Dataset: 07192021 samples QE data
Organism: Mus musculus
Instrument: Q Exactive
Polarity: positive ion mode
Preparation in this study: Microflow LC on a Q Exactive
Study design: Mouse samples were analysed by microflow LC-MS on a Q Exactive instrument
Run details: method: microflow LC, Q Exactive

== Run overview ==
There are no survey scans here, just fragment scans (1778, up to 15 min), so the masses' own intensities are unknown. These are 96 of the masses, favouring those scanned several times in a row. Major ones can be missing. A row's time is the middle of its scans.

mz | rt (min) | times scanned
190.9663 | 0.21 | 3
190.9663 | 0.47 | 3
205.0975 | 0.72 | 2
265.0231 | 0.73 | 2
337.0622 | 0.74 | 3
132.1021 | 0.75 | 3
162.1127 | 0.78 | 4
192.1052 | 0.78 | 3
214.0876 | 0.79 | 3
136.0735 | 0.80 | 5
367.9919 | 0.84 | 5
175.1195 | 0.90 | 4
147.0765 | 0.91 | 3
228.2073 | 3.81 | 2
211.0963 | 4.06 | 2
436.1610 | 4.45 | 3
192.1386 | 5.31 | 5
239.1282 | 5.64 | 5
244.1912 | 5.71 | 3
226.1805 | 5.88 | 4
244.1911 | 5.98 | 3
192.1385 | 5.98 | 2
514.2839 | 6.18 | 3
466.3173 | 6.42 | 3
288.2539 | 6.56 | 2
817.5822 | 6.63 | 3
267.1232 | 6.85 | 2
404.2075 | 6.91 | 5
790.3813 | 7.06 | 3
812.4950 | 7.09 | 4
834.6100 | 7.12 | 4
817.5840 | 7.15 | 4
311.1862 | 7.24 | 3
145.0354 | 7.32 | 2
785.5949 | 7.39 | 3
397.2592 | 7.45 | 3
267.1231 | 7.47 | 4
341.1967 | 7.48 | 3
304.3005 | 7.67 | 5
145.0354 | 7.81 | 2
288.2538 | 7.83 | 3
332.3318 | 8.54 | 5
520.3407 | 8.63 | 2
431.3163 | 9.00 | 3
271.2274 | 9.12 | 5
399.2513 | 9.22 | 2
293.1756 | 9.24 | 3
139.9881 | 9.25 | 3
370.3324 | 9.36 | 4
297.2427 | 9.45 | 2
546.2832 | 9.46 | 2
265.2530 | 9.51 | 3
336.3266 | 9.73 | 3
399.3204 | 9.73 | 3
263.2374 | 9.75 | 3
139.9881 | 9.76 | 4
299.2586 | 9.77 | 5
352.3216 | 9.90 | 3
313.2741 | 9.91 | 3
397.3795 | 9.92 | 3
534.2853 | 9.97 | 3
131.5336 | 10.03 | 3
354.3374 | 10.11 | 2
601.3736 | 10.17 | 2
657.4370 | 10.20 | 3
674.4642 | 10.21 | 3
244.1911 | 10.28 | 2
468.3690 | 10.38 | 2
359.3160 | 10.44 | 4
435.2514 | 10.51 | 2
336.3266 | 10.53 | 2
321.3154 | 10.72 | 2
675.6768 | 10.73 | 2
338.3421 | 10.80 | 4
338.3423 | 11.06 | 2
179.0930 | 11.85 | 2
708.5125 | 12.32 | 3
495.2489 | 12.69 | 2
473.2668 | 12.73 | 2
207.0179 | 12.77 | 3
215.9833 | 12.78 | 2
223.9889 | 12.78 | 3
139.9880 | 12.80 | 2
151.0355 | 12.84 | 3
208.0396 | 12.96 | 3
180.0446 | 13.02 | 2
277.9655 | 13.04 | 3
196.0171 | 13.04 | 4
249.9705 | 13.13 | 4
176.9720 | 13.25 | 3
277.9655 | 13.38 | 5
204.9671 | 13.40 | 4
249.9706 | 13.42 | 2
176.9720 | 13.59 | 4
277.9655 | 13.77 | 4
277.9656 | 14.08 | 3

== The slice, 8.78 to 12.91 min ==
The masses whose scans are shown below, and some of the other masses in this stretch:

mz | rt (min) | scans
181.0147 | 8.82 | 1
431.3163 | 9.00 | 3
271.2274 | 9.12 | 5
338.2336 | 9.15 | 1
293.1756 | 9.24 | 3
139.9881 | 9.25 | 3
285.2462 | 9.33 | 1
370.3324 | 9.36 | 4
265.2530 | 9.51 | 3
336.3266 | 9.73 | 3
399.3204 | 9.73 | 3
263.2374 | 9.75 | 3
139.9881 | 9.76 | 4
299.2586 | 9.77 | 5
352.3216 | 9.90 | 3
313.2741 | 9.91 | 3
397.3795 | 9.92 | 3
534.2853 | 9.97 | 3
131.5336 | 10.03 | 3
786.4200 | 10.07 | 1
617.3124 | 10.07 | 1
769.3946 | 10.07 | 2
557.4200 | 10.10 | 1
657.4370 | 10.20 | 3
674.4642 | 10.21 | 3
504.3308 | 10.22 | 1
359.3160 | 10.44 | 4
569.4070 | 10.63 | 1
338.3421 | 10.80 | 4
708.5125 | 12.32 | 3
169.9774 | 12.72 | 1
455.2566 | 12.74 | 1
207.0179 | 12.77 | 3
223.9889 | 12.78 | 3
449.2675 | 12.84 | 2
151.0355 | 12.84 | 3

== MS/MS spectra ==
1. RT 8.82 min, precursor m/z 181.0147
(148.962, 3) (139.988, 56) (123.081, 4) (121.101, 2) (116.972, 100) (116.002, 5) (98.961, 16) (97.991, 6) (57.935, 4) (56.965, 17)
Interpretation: Reads as inorganic or metal-containing ion.

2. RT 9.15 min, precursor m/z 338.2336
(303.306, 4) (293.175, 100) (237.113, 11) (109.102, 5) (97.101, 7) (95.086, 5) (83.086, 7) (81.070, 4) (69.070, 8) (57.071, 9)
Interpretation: Precursor loses C2H7N to 293.175. Candidate ion formulas, none certain: C19H32NO4+, score 0.87. Under C19H32NO4+: peaks explained: 293.175 C17H25O4+, 237.113 C13H17O4+, 109.102 C8H13+, 97.101 C7H13+, 95.086 C7H11+, 83.086 C6H11+, 81.070 C6H9+, 69.070 C5H9+, 57.071 C4H9+. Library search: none.

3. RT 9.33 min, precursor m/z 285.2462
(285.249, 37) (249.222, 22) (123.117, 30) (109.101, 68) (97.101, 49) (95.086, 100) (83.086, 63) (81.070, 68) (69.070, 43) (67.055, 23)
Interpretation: Fragments with one fitting formula: 83.086 C6H11+, 81.070 C6H9+, 69.070 C5H9+, 67.055 C5H7+. Formula: undetermined. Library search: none.

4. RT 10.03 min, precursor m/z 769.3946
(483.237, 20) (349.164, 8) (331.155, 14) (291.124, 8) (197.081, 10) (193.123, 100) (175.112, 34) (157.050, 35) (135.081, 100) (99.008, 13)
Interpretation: Fragments with one fitting formula: 157.050 C7H9O4+, 135.081 C9H11O+, 99.008 C4H3O3+. Formula: undetermined. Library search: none.

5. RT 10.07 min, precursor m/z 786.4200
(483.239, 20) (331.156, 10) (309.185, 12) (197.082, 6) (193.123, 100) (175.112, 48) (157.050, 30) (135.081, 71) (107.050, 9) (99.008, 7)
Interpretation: Fragments with one fitting formula: 157.050 C7H9O4+, 135.081 C9H11O+, 107.050 C7H7O+, 99.008 C4H3O3+. Formula: undetermined. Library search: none.

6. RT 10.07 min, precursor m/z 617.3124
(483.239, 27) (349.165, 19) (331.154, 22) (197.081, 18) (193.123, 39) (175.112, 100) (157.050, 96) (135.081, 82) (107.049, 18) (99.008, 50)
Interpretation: Fragments with one fitting formula: 157.050 C7H9O4+, 135.081 C9H11O+, 107.049 C7H7O+, 99.008 C4H3O3+. Formula: undetermined. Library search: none.

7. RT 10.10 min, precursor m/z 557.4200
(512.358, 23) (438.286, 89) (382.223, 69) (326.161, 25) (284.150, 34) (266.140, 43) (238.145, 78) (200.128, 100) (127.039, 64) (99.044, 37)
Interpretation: Fragments with one fitting formula: 127.039 C6H7O3+, 99.044 C5H7O2+. Formula: undetermined. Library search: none.

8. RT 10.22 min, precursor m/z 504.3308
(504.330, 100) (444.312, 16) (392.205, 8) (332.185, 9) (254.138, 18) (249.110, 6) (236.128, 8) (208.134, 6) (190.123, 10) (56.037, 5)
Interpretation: Formula: undetermined. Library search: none.

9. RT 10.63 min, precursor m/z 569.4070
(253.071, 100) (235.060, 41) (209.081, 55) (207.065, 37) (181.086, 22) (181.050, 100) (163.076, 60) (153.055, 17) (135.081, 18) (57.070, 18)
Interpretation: Ion formula probably C32H57O8+. This ion alone may not settle the call.
Fragment ions:
- m/z 57.070 C4H9+
- m/z 135.081 C9H11O+
- m/z 153.055 C8H9O3+
- m/z 163.076 C10H11O2+
- m/z 181.050 C9H9O4+
- m/z 181.086 C10H13O3+
- m/z 207.065 C11H11O4+
- m/z 209.081 C11H13O4+
- m/z 235.060 C12H11O5+
- m/z 253.071 C12H13O6+

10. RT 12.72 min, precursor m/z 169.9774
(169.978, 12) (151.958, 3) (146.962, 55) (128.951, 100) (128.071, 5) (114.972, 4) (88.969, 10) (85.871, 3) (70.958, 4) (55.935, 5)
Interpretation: Reads as inorganic or metal-containing ion.

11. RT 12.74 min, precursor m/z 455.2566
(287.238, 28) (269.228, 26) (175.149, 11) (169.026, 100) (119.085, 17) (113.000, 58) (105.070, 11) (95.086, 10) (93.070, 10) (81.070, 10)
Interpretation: Ion formula probably C24H40O6P+. This ion alone may not settle the call.
Fragment ions:
- m/z 81.070 C6H9+
- m/z 93.070 C7H9+
- m/z 95.086 C7H11+
- m/z 105.070 C8H9+
- m/z 113.000 CH6O4P+
- m/z 119.085 C9H11+
- m/z 169.026 C4H10O5P+
- m/z 175.149 C13H19+
- m/z 287.238 C20H31O+

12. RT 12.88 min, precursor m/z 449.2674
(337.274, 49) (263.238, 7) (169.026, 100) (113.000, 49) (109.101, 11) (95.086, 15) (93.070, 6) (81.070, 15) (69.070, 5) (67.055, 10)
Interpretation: [M+H]+ of C22H41O7P; a weak lead is CCCCCC=CCC=CCCCCCCCC(=O)OCC(O)COP(=O)(O)OC or something close to it. Class: Glycerophospholipids.
Fragment ions:
- m/z 67.055 C5H7+
- m/z 69.070 C5H9+
- m/z 81.070 C6H9+
- m/z 93.070 C7H9+
- m/z 95.086 C7H11+
- m/z 109.101 C8H13+
- m/z 113.000 CH6O4P+
- m/z 169.026 C4H10O5P+
- m/z 263.238 C18H31O+
- m/z 337.274 C21H37O3+
Chance of each structure for C22H41O7P [M+H]+:
- CCCCCC=CCC=CCCCCCCCC(=O)OCC(O)COP(=O)(O)OC 0.27
- CCCCCC=CCC=CCCCCCCCC(=O)OC(CO)COP(=O)(O)OC (in silico) 0.05
- something else 0.68

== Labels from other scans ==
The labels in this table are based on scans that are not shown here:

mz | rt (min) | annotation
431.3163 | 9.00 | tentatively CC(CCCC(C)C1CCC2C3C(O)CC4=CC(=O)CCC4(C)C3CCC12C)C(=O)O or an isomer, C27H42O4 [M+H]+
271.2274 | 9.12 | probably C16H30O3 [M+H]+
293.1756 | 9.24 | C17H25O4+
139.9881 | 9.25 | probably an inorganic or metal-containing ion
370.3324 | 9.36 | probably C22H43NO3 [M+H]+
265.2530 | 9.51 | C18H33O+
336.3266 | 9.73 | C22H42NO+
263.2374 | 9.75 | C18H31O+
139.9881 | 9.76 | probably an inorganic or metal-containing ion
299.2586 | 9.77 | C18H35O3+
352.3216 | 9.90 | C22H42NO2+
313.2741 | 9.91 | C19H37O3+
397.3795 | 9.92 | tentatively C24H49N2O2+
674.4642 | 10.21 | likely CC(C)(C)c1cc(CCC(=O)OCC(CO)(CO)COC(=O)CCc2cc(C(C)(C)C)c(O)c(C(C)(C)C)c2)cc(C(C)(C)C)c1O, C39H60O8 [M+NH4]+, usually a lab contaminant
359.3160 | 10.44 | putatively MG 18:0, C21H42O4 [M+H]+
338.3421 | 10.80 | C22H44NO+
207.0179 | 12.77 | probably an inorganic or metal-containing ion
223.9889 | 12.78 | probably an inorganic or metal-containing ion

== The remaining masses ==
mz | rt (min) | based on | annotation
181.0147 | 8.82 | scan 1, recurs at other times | probably an inorganic or metal-containing ion (perhaps background, or a peak's tail)
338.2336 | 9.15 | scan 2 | no label
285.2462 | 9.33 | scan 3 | no label
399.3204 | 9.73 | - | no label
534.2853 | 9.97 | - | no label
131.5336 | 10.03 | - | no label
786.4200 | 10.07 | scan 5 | no label
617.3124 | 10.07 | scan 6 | no label
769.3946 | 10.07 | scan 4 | no label
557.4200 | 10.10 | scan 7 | no label
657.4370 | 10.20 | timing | probably [M+H]+ of the molecule that gives 674.4642 (C39H60O8), usually a lab contaminant
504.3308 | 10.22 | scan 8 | no label
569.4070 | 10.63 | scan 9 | tentatively C32H57O8+
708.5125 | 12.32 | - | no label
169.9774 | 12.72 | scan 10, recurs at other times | probably an inorganic or metal-containing ion (perhaps background, or a peak's tail)
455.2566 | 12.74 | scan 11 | tentatively C24H40O6P+
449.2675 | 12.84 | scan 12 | tentatively CCCCCC=CCC=CCCCCCCCC(=O)OCC(O)COP(=O)(O)OC or an isomer, C22H41O7P [M+H]+
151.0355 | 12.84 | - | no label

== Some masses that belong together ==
- At 10.21 min, 2 masses probably come from one molecule, likely CC(C)(C)c1cc(CCC(=O)OCC(CO)(CO)COC(=O)CCc2cc(C(C)(C)C)c(O)c(C(C)(C)C)c2)cc(C(C)(C)C)c1O (C39H60O8), usually a lab contaminant: 674.4642 [M+NH4]+ and 657.4370 [M+H]+.